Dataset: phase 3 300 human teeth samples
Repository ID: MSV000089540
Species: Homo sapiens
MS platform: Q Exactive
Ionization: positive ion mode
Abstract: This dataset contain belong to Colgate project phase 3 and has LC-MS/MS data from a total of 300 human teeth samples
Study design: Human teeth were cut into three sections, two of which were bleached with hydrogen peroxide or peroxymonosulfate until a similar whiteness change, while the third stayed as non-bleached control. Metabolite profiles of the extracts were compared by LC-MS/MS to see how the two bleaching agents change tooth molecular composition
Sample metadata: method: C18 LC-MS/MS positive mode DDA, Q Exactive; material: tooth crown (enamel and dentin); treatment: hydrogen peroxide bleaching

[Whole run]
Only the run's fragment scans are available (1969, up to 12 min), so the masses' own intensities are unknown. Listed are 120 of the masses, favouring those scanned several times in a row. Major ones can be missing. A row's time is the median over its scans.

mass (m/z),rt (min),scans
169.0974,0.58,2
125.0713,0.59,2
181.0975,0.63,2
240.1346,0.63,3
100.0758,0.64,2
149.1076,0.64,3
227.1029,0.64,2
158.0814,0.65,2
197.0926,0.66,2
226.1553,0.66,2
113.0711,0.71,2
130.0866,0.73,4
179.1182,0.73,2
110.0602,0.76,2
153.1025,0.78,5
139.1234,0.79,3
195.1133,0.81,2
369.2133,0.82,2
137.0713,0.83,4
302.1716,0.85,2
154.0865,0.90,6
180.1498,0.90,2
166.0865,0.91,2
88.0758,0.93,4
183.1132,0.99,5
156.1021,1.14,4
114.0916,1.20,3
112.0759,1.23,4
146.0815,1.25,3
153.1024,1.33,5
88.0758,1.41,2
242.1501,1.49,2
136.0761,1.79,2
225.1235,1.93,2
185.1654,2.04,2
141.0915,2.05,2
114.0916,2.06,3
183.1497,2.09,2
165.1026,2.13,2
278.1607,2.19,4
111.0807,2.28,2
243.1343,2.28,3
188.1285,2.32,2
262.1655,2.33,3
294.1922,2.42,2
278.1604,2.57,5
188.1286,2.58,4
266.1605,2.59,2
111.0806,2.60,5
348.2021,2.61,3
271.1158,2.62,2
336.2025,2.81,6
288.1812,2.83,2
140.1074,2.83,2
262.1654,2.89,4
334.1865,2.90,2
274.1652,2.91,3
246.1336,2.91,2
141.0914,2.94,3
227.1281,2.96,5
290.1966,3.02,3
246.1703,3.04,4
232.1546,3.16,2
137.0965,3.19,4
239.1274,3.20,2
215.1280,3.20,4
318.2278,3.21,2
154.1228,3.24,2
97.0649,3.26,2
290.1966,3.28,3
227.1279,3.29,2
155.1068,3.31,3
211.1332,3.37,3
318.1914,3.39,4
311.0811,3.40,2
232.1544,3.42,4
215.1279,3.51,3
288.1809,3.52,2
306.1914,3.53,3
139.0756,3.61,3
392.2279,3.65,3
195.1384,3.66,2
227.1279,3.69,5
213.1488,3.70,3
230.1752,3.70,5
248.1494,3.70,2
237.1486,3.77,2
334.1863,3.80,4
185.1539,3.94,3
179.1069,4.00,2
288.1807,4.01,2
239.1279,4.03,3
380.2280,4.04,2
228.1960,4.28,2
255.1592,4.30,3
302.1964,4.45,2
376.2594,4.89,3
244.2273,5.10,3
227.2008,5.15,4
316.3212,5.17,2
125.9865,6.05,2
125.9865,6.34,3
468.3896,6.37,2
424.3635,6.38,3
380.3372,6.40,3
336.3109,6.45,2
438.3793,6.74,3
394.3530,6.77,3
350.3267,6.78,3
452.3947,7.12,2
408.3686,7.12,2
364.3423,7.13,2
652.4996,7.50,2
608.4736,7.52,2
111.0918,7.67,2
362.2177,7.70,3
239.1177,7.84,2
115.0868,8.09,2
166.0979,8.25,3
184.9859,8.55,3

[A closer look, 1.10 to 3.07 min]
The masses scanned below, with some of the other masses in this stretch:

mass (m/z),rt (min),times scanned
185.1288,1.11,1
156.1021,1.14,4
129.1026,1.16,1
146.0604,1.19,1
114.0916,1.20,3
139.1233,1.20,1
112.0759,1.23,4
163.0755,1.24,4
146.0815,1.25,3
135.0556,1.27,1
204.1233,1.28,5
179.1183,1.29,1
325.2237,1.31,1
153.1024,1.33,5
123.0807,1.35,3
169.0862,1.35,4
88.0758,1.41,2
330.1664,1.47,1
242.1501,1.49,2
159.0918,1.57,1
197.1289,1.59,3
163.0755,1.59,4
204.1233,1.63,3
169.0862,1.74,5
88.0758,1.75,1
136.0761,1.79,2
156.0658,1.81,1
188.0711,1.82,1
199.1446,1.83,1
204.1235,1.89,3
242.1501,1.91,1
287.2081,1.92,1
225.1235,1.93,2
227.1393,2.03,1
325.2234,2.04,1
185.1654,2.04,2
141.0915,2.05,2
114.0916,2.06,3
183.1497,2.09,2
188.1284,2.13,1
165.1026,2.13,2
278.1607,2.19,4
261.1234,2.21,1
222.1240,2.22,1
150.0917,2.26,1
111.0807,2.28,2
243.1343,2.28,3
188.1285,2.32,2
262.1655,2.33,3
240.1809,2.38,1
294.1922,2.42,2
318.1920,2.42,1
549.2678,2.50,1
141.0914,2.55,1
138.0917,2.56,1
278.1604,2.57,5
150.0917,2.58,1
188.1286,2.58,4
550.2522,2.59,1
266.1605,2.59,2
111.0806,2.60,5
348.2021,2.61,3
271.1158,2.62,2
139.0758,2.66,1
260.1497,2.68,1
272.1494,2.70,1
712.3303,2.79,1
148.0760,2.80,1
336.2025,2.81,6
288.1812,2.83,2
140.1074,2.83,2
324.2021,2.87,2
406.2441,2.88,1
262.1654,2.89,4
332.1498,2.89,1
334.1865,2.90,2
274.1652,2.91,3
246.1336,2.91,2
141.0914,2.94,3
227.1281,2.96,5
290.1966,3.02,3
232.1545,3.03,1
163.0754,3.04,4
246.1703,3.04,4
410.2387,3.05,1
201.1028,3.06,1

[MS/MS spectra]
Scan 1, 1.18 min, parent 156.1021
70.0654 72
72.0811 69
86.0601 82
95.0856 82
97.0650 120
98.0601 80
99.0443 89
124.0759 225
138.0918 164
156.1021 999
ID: The ion is C8H14NO2+. Estimated probability 1.00.
Annotated peaks: 156.1021 precursor; 138.0918 C8H12NO+ (loss of H2O); 124.0759 C7H10NO+ (loss of CH4O); 99.0443 C5H7O2+ (loss of C3H7N); 98.0601 C5H8NO+ (loss of C3H6O); 97.0650 C6H9O+ (loss of C2H5NO); 95.0856 C7H11+ (loss of CH3NO2); 86.0601 C4H8NO+ (loss of C4H6O); 72.0811 C4H10N+ (loss of C4H4O2); 70.0654 C4H8N+ (loss of C4H6O2)

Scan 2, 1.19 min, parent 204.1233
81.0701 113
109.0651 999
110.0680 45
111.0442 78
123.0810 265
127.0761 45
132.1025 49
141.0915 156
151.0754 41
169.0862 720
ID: The ion is C9H18NO4+. Estimated probability 1.00. Likely class: Lactones.
Annotated peaks: 169.0862 C9H13O3+ (loss of H2O + NH3); 151.0754 C9H11O2+ (loss of 2 H2O + NH3); 141.0915 C8H13O2+ (loss of CH5NO2); 127.0761 C7H11O2+ (loss of C2H7NO2); 123.0810 C8H11O+; 111.0442 C6H7O2+; 109.0651 C7H9O+; 81.0701 C6H9+ (loss of C3H9NO4)

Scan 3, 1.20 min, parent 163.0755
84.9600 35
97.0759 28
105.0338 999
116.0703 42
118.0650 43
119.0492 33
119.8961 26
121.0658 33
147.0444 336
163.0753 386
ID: Ion C10H11O2+, likely [M+H]+ of C10H10O2; structure open. Estimated probability 0.99.
Structure candidates for C10H10O2 [M+H]+, most likely first: Benzoylacetone, CC(=O)CC(=O)c1ccccc1 39%; 3-methyl-2,4-benzodioxepine, CC1OC=c2ccccc2=CO1 15%; 1-(7-methoxycyclohepta-1,3,4,6-tetraen-1-yl)ethanone, COC1=CC=C=CC=C1C(C)=O 15%; Allyl benzoate, C=CCOC(=O)c1ccccc1 5%; something else 26%
Annotated peaks: 163.0753 precursor; 147.0444 C9H7O2+ (loss of CH4); 105.0338 C7H5O+ (loss of C3H6O)

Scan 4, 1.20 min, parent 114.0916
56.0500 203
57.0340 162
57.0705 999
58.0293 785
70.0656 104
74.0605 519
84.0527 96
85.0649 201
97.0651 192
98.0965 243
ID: The ion is C6H12NO+. Estimated probability 1.00.
Annotated peaks: 97.0651 C6H9O+ (loss of NH3); 85.0649 C5H9O+ (loss of CH3N); 74.0605 C3H8NO+ (loss of C3H4); 70.0656 C4H8N+ (loss of C2H4O); 58.0293 C2H4NO+ (loss of C4H8); 57.0705 C4H9+ (loss of C2H3NO); 57.0340 C3H5O+ (loss of C3H7N); 56.0500 C3H6N+ (loss of C3H6O)

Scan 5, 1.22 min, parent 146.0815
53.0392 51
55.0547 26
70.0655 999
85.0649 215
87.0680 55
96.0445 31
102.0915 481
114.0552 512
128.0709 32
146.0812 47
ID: Ion C6H12NO3+, likely [M+H]+ of C6H11NO3; structure open. Estimated probability 0.90.
Annotated peaks: 146.0812 precursor; 114.0552 C5H8NO2+ (loss of CH4O); 102.0915 C5H12NO+ (loss of CO2); 85.0649 C5H9O+ (loss of CH3NO2); 70.0655 C4H8N+ (loss of C2H4O3); 53.0392 C4H5+ (loss of C2H7NO3)

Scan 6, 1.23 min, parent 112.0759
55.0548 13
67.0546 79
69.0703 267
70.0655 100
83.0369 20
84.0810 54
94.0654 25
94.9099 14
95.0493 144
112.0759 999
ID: The ion is C6H10NO+. Estimated probability 1.00.
Annotated peaks: 112.0759 precursor; 95.0493 C6H7O+ (loss of NH3); 94.0654 C6H8N+ (loss of H2O); 84.0810 C5H10N+ (loss of CO); 70.0655 C4H8N+ (loss of C2H2O); 69.0703 C5H9+ (loss of HNCO); 67.0546 C5H7+ (loss of CH3NO); 55.0548 C4H7+ (loss of C2H3NO)

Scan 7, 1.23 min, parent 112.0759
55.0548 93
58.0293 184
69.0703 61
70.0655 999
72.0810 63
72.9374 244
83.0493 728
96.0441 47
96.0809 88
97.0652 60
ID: The ion is C6H10NO+. Estimated probability 1.00.
Structure candidates, most likely first: 3-methyl-N-methylidenebut-2-enamide, C=NC(=O)C=C(C)C as [M+H]+ 11%; N-(hydroxymethyl)-3-methylbut-2-enamide, CC(C)=CC(=O)NCO as [M+H-H2O]+ 4%; something else 85%
Annotated peaks: 96.0441 C5H6NO+ (loss of CH4); 83.0493 C5H7O+ (loss of CH3N); 70.0655 C4H8N+ (loss of C2H2O); 69.0703 C5H9+ (loss of HNCO); 58.0293 C2H4NO+ (loss of C4H6); 55.0548 C4H7+ (loss of C2H3NO)

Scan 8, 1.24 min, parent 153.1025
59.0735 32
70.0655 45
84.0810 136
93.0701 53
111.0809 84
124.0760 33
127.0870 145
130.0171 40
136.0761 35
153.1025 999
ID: The ion is C8H13N2O+. Estimated probability 0.98.
Annotated peaks: 153.1025 precursor; 136.0761 C8H10NO+ (loss of NH3); 127.0870 C6H11N2O+ (loss of C2H2); 124.0760 C7H10NO+ (loss of CH3N); 111.0809 C7H11O+ (loss of CH2N2); 93.0701 C7H9+ (loss of CH4N2O); 84.0810 C5H10N+ (loss of C3H3NO); 70.0655 C4H8N+ (loss of C4H5NO)

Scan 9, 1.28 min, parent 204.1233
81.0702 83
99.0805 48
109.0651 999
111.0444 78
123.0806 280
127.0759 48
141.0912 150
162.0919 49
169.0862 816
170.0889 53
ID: Ion C9H18NO4+, likely [M+NH4]+ of C9H14O4; structure open. Estimated probability 0.98. Likely class: Lactones.
Structure candidates for C9H14O4 [M+NH4]+, most likely first: 3-(2,2-dimethyl-5-oxooxolan-3-yl)propanoic acid, CC1(C)OC(=O)CC1CCC(=O)O 6%; 3-hydroxy-5,5-dimethyl-3-(2-oxopropyl)oxolan-2-one, CC(=O)CC1(O)CC(C)(C)OC1=O 4%; something else 90%
Annotated peaks: 169.0862 C9H13O3+ (loss of H2O + NH3); 141.0912 C8H13O2+ (loss of CH5NO2); 127.0759 C7H11O2+ (loss of C2H7NO2); 123.0806 C8H11O+; 111.0444 C6H7O2+; 109.0651 C7H9O+; 99.0805 C6H11O+ (loss of C3H7NO3); 81.0702 C6H9+ (loss of C3H9NO4)

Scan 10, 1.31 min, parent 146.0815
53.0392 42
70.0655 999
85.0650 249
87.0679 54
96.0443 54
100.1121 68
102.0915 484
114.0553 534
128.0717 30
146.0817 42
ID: The ion is C6H12NO3+. Estimated probability 1.00.
Annotated peaks: 146.0817 precursor; 114.0553 C5H8NO2+ (loss of CH4O); 102.0915 C5H12NO+ (loss of CO2); 96.0443 C5H6NO+; 85.0650 C5H9O+ (loss of CH3NO2); 70.0655 C4H8N+ (loss of C2H4O3); 53.0392 C4H5+ (loss of C2H7NO3)

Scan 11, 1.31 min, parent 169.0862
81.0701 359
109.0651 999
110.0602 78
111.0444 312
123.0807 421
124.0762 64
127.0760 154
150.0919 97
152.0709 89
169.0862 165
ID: The ion is C9H13O3+. Estimated probability 1.00.
Annotated peaks: 169.0862 precursor; 127.0760 C7H11O2+ (loss of C2H2O); 123.0807 C8H11O+ (loss of CH2O2); 111.0444 C6H7O2+ (loss of C3H6O); 109.0651 C7H9O+ (loss of C2H4O2); 81.0701 C6H9+ (loss of C3H4O3)

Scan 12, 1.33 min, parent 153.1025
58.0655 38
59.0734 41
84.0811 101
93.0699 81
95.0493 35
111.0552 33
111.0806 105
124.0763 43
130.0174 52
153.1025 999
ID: The ion is C8H13N2O+. Estimated probability 0.97.
Annotated peaks: 153.1025 precursor; 124.0763 C7H10NO+ (loss of CH3N); 111.0806 C7H11O+ (loss of CH2N2); 111.0552 C5H7N2O+ (loss of C3H6); 95.0493 C6H7O+ (loss of C2H6N2); 93.0699 C7H9+ (loss of CH4N2O); 84.0811 C5H10N+ (loss of C3H3NO); 58.0655 C3H8N+ (loss of C5H5NO)

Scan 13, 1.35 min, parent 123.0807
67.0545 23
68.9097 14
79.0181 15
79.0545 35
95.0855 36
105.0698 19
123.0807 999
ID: The ion is C8H11O+. Estimated probability 1.00.
Annotated peaks: 123.0807 precursor; 105.0698 C8H9+ (loss of H2O); 95.0855 C7H11+ (loss of CO); 79.0545 C6H7+ (loss of C2H4O); 79.0181 C5H3O+ (loss of C3H8); 67.0545 C5H7+ (loss of C3H4O)

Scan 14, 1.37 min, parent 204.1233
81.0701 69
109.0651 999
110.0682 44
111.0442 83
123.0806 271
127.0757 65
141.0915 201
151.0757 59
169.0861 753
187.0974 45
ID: The ion is C9H18NO4+. Estimated probability 1.00. Likely class: Lactones.
Annotated peaks: 187.0974 C9H15O4+ (loss of NH3); 169.0861 C9H13O3+ (loss of H2O + NH3); 151.0757 C9H11O2+ (loss of 2 H2O + NH3); 141.0915 C8H13O2+ (loss of CH5NO2); 127.0757 C7H11O2+ (loss of C2H7NO2); 123.0806 C8H11O+; 111.0442 C6H7O2+; 109.0651 C7H9O+; 81.0701 C6H9+ (loss of C3H9NO4)

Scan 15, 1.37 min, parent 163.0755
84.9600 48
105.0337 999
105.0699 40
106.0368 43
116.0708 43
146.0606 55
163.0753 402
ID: The ion is C10H11O2+. Estimated probability 1.00.
Structure candidates for C10H10O2 [M+H]+, most likely first: Benzoylacetone, CC(=O)CC(=O)c1ccccc1 48%; Allyl benzoate, C=CCOC(=O)c1ccccc1 10%; something else 42%
Annotated peaks: 163.0753 precursor; 105.0699 C8H9+ (loss of C2H2O2); 105.0337 C7H5O+ (loss of C3H6O)

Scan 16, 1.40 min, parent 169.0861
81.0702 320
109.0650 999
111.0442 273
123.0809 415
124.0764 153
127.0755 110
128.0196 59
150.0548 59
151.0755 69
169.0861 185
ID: The ion is C9H13O3+. Estimated probability 1.00.
Annotated peaks: 169.0861 precursor; 151.0755 C9H11O2+ (loss of H2O); 127.0755 C7H11O2+ (loss of C2H2O); 123.0809 C8H11O+ (loss of CH2O2); 111.0442 C6H7O2+ (loss of C3H6O); 109.0650 C7H9O+ (loss of C2H4O2); 81.0702 C6H9+ (loss of C3H4O3)

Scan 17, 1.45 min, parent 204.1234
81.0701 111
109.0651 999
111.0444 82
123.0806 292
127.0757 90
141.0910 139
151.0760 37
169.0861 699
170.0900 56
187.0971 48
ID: The ion is C9H18NO4+. Estimated probability 1.00. Likely class: Lactones.
Annotated peaks: 187.0971 C9H15O4+ (loss of NH3); 169.0861 C9H13O3+ (loss of H2O + NH3); 141.0910 C8H13O2+ (loss of CH5NO2); 127.0757 C7H11O2+ (loss of C2H7NO2); 123.0806 C8H11O+; 111.0444 C6H7O2+; 109.0651 C7H9O+; 81.0701 C6H9+ (loss of C3H9NO4)

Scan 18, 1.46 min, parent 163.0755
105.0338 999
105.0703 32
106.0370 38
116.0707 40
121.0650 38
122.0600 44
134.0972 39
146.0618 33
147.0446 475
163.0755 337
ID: The ion is C10H11O2+. Estimated probability 1.00.
Annotated peaks: 163.0755 precursor; 147.0446 C9H7O2+ (loss of CH4); 105.0338 C7H5O+ (loss of C3H6O)

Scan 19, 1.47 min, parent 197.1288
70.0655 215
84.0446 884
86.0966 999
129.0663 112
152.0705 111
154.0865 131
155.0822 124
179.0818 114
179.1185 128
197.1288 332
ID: The ion is C10H17N2O2+. Estimated probability 0.99.
Annotated peaks: 197.1288 precursor; 179.1185 C10H15N2O+ (loss of H2O); 155.0822 C7H11N2O2+ (loss of C3H6); 154.0865 C8H12NO2+ (loss of C2H5N); 152.0705 C8H10NO2+ (loss of C2H7N); 129.0663 C5H9N2O2+ (loss of C5H8); 86.0966 C5H12N+ (loss of C5H5NO2); 84.0446 C4H6NO+ (loss of C6H11NO); 70.0655 C4H8N+ (loss of C6H9NO2)

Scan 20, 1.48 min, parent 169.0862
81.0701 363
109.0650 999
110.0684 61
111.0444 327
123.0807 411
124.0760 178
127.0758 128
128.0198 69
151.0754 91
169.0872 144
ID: The ion is C9H13O3+. Estimated probability 1.00.
Annotated peaks: 169.0872 precursor; 151.0754 C9H11O2+ (loss of H2O); 127.0758 C7H11O2+ (loss of C2H2O); 123.0807 C8H11O+ (loss of CH2O2); 111.0444 C6H7O2+ (loss of C3H6O); 109.0650 C7H9O+ (loss of C2H4O2); 81.0701 C6H9+ (loss of C3H4O3)

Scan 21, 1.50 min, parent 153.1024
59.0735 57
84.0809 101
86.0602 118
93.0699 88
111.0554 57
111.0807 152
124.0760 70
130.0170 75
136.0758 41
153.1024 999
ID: The ion is C8H13N2O+. Estimated probability 0.99.
Annotated peaks: 153.1024 precursor; 136.0758 C8H10NO+ (loss of NH3); 124.0760 C7H10NO+ (loss of CH3N); 111.0807 C7H11O+ (loss of CH2N2); 111.0554 C5H7N2O+ (loss of C3H6); 93.0699 C7H9+ (loss of CH4N2O); 86.0602 C4H8NO+ (loss of C4H5N); 84.0809 C5H10N+ (loss of C3H3NO)

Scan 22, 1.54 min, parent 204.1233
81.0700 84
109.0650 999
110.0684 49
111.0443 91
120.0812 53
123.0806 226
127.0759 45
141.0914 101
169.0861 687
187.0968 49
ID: The ion is C9H18NO4+. Estimated probability 1.00. Likely class: Lactones.
Annotated peaks: 187.0968 C9H15O4+ (loss of NH3); 169.0861 C9H13O3+ (loss of H2O + NH3); 141.0914 C8H13O2+ (loss of CH5NO2); 127.0759 C7H11O2+ (loss of C2H7NO2); 123.0806 C8H11O+; 111.0443 C6H7O2+; 109.0650 C7H9O+; 81.0700 C6H9+ (loss of C3H9NO4)

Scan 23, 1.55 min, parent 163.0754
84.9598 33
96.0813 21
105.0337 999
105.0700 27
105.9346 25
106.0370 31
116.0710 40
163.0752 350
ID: The ion is C10H11O2+. Estimated probability 1.00.
Structure candidates for C10H10O2 [M+H]+, most likely first: Benzoylacetone, CC(=O)CC(=O)c1ccccc1 48%; Allyl benzoate, C=CCOC(=O)c1ccccc1 10%; something else 42%
Annotated peaks: 163.0752 precursor; 105.0337 C7H5O+ (loss of C3H6O)

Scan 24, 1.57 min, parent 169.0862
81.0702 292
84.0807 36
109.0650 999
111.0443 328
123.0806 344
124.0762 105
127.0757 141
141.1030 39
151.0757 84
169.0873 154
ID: The ion is C9H13O3+. Estimated probability 1.00.
Annotated peaks: 169.0873 precursor; 151.0757 C9H11O2+ (loss of H2O); 127.0757 C7H11O2+ (loss of C2H2O); 123.0806 C8H11O+ (loss of CH2O2); 111.0443 C6H7O2+ (loss of C3H6O); 109.0650 C7H9O+ (loss of C2H4O2); 81.0702 C6H9+ (loss of C3H4O3)

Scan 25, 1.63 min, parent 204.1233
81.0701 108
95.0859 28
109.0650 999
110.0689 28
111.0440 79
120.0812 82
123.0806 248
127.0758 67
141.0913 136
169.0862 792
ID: The ion is C9H18NO4+. Estimated probability 1.00. Likely class: Lactones.
Annotated peaks: 169.0862 C9H13O3+ (loss of H2O + NH3); 141.0913 C8H13O2+ (loss of CH5NO2); 127.0758 C7H11O2+ (loss of C2H7NO2); 123.0806 C8H11O+; 111.0440 C6H7O2+; 109.0650 C7H9O+; 81.0701 C6H9+ (loss of C3H9NO4)

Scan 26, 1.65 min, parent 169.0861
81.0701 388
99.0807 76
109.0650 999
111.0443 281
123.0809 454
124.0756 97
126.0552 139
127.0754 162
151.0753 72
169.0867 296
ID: The ion is C9H13O3+. Estimated probability 1.00.
Annotated peaks: 169.0867 precursor; 151.0753 C9H11O2+ (loss of H2O); 127.0754 C7H11O2+ (loss of C2H2O); 123.0809 C8H11O+ (loss of CH2O2); 111.0443 C6H7O2+ (loss of C3H6O); 109.0650 C7H9O+ (loss of C2H4O2); 99.0807 C6H11O+ (loss of C3H2O2); 81.0701 C6H9+ (loss of C3H4O3)

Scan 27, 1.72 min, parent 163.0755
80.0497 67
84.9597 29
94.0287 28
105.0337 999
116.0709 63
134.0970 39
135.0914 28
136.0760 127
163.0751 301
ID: Ion C10H11O2+, likely [M+H]+ of C10H10O2; structure open. Estimated probability 0.90.
Structure candidates for C10H10O2 [M+H]+, most likely first: 1-(7-methoxycyclohepta-1,3,4,6-tetraen-1-yl)ethanone, COC1=CC=C=CC=C1C(C)=O 16%; Allyl benzoate, C=CCOC(=O)c1ccccc1 9%; Benzoylacetone, CC(=O)CC(=O)c1ccccc1 9%; something else 66%
Annotated peaks: 163.0751 precursor; 105.0337 C7H5O+ (loss of C3H6O)

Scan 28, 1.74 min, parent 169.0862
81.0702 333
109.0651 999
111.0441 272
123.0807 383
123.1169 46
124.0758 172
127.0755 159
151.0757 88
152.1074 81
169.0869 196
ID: The ion is C9H13O3+. Estimated probability 1.00.
Annotated peaks: 169.0869 precursor; 151.0757 C9H11O2+ (loss of H2O); 127.0755 C7H11O2+ (loss of C2H2O); 123.0807 C8H11O+ (loss of CH2O2); 111.0441 C6H7O2+ (loss of C3H6O); 109.0651 C7H9O+ (loss of C2H4O2); 81.0702 C6H9+ (loss of C3H4O3)

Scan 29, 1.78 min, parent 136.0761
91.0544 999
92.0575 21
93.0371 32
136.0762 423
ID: The ion is C8H10NO+. Estimated probability 0.98. Likely class: Benzene and substituted derivatives.
Annotated peaks: 136.0762 precursor; 91.0544 C7H7+ (loss of CH3NO)

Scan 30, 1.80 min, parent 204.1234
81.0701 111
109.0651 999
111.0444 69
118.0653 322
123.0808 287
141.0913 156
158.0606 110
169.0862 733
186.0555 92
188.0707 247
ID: The ion is C9H18NO4+. Estimated probability 1.00. Likely class: Lactones.
Annotated peaks: 169.0862 C9H13O3+ (loss of H2O + NH3); 141.0913 C8H13O2+ (loss of CH5NO2); 123.0808 C8H11O+; 111.0444 C6H7O2+; 109.0651 C7H9O+; 81.0701 C6H9+ (loss of C3H9NO4)

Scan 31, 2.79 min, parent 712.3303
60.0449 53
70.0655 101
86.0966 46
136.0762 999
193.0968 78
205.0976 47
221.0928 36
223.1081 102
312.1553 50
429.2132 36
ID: Ion C34H46N7O10+, likely [M+H]+ of C34H45N7O10; structure open. Estimated probability 0.84.
Structure candidates for C34H45N7O10 [M+H]+, most likely first: CC(C)CC(NC(=O)C1CCC(=O)N1)C(=O)NC(CO)C(=O)NC(Cc1ccc(O)cc1)C(=O)NCC(=O)NC(Cc1ccc(O)cc1)C(N)=O (in silico) 11%; CCC(C)C(NC(=O)C1CCC(=O)N1)C(=O)NC(CO)C(=O)NC(Cc1ccc(O)cc1)C(=O)NCC(=O)NC(Cc1ccc(O)cc1)C(N)=O (in silico) 3%; something else 86%
Annotated peaks: 312.1553 C14H22N3O5+; 223.1081 C11H15N2O3+; 205.0976 C11H13N2O2+; 193.0968 C10H13N2O2+; 136.0762 C8H10NO+; 86.0966 C5H12N+; 70.0655 C4H8N+; 60.0449 C2H6NO+

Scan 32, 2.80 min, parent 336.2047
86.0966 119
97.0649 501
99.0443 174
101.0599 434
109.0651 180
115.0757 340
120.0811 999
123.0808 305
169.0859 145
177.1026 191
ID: By mass alone: 123.0808 C8H11O+, 120.0811 C8H10N+, 115.0757 C6H11O2+, 109.0651 C7H9O+, 101.0599 C5H9O2+, 99.0443 C5H7O2+, 97.0649 C6H9O+, 86.0966 C5H12N+. Commonly read as 120.0811 (phenylalanine immonium), though other structures fit. No confident formula. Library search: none.

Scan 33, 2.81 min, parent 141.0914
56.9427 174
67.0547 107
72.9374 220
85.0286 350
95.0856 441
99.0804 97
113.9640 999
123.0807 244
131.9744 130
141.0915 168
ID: Ion C8H13O2+, likely [M+H]+ of C8H12O2; structure open.

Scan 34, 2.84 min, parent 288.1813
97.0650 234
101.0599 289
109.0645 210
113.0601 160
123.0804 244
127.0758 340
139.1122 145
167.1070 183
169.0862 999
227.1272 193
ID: Ion C14H26NO5+, likely [M+NH4]+ of C14H22O5; structure open. Estimated probability 0.75.
Annotated peaks: 169.0862 C9H13O3+ (loss of C5H13NO2); 167.1070 C10H15O2+ (loss of C4H11NO3); 139.1122 C9H15O+ (loss of C5H11NO4); 127.0758 C7H11O2+ (loss of C7H15NO3); 123.0804 C8H11O+ (loss of C6H15NO4); 113.0601 C6H9O2+ (loss of C8H17NO3); 109.0645 C7H9O+ (loss of C7H17NO4); 101.0599 C5H9O2+ (loss of C9H17NO3); 97.0650 C6H9O+ (loss of C8H17NO4)

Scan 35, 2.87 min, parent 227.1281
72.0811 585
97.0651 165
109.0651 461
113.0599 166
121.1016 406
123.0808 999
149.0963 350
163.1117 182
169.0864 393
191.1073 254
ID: Losses from the precursor: 2 H2O to 191.1073, CH2O2 + H2O to 163.1117. By mass alone: 169.0864 C9H13O3+, 163.1117 C11H15O+, 149.0963 C10H13O+, 123.0808 C8H11O+, 121.1016 C9H13+, 113.0599 C6H9O2+, 109.0651 C7H9O+, 97.0651 C6H9O+, 72.0811 C4H10N+. No confident formula. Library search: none.

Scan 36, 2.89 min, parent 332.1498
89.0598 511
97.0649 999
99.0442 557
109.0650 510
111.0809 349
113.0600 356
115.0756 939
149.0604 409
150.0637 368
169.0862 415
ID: Ranked ion formulas (unconfirmed): C18H22NO5+, score 0.88. If right, neutral C18H21NO5, [M+H]+. Assuming C18H22NO5+: assigned product ions: 169.0862 C9H13O3+, 149.0604 C9H9O2+, 115.0756 C6H11O2+, 113.0600 C6H9O2+, 111.0809 C7H11O+, 109.0650 C7H9O+, 99.0442 C5H7O2+, 97.0649 C6H9O+. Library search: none.

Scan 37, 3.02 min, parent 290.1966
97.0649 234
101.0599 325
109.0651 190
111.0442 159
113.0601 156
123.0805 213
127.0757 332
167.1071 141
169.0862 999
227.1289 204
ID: Ion C14H28NO5+, likely [M+NH4]+ of C14H24O5; structure open. Estimated probability 0.88.
Annotated peaks: 227.1289 C12H19O4+; 127.0757 C7H11O2+ (loss of C7H17NO3); 123.0805 C8H11O+; 113.0601 C6H9O2+ (loss of C8H19NO3); 111.0442 C6H7O2+; 109.0651 C7H9O+; 101.0599 C5H9O2+ (loss of C9H19NO3); 97.0649 C6H9O+ (loss of C8H19NO4)

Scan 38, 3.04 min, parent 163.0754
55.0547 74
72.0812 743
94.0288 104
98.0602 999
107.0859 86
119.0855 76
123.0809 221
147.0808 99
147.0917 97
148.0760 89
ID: The ion is C10H11O2+. This scan alone may not settle the call. Much of the strong signal is not assigned to this ion.

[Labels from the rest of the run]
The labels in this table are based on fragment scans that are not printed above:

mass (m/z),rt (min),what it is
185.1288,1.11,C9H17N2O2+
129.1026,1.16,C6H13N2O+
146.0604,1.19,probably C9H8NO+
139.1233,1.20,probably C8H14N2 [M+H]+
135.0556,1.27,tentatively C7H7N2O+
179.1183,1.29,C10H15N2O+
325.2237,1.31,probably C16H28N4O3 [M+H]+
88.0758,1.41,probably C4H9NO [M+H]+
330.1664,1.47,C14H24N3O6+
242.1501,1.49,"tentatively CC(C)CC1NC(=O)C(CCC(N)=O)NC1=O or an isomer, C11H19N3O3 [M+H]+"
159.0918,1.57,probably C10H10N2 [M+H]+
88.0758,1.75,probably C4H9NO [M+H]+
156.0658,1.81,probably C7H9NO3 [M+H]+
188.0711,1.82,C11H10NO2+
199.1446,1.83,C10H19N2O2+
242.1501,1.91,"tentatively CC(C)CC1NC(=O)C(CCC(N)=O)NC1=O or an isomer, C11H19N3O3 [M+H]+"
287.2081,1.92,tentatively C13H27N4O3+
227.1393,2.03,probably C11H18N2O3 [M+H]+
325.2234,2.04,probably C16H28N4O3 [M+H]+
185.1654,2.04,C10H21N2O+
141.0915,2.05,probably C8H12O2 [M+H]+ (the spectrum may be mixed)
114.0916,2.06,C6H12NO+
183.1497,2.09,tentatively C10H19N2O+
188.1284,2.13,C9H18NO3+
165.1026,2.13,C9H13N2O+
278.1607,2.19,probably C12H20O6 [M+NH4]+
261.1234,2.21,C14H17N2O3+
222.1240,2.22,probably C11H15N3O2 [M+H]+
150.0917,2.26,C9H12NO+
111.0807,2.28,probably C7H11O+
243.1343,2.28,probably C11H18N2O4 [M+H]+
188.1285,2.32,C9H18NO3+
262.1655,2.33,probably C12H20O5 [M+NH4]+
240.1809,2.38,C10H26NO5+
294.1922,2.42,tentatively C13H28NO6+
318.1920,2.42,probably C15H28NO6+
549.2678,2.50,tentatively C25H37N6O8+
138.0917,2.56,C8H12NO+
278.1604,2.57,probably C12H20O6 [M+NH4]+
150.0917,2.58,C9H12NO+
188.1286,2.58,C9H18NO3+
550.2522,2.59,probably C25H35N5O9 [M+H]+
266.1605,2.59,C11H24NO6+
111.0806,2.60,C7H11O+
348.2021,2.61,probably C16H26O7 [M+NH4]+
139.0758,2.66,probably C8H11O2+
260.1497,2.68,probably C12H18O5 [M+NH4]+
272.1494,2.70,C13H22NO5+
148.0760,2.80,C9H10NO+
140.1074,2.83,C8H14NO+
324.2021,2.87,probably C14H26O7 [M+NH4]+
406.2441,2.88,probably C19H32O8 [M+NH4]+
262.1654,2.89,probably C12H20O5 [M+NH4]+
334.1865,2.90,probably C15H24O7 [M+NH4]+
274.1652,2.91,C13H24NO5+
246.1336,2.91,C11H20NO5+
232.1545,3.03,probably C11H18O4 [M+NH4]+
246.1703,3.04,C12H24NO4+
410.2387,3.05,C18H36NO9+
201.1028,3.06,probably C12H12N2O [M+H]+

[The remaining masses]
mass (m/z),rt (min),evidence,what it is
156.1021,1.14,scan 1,C8H14NO2+
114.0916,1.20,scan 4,C6H12NO+
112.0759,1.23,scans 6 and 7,C6H10NO+
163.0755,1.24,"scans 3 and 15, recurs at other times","probably C10H10O2 [M+H]+ (perhaps background, or a peak's tail)"
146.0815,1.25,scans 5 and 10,probably C6H11NO3 [M+H]+
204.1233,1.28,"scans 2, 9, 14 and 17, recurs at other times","probably C9H14O4 [M+NH4]+ (perhaps background, or a peak's tail)"
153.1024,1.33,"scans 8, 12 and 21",C8H13N2O+
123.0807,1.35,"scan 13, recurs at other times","C8H11O+ (perhaps background, or a peak's tail)"
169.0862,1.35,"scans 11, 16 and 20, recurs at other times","C9H13O3+ (perhaps background, or a peak's tail)"
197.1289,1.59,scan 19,C10H17N2O2+
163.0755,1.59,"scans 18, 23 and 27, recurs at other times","probably C10H10O2 [M+H]+ (perhaps background, or a peak's tail)"
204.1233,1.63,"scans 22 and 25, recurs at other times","C9H18NO4+ (perhaps background, or a peak's tail)"
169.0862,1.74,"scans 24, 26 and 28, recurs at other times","C9H13O3+ (perhaps background, or a peak's tail)"
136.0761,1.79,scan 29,C8H10NO+
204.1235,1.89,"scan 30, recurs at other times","C9H18NO4+ (perhaps background, or a peak's tail)"
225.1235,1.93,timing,probably [M+H-NH3]+ of the molecule that gives 242.1501 (tentatively CC(C)CC1NC(=O)C(CCC(N)=O)NC1=O or an isomer)
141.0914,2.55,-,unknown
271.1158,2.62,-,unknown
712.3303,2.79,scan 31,probably C34H45N7O10 [M+H]+
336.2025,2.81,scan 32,unknown
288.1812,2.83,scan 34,probably C14H22O5 [M+NH4]+
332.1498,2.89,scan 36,unknown
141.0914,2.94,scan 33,probably C8H12O2 [M+H]+
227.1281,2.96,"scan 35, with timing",probably [M+H-H2O]+ of the molecule that gives 262.1654 (C12H20O5)
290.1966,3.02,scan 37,probably C14H24O5 [M+NH4]+
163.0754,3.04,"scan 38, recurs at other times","probably C10H11O2+ (the spectrum may be mixed) (perhaps background, or a peak's tail)"

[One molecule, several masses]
- At 1.91 min, 2 masses probably come from one molecule, tentatively CC(C)CC1NC(=O)C(CCC(N)=O)NC1=O or an isomer (C11H19N3O3): 242.1501 [M+H]+ and 225.1235 [M+H-NH3]+.
- At 2.89 min, 2 masses probably come from one molecule, C12H20O5: 262.1654 [M+NH4]+ and 227.1281 [M+H-H2O]+.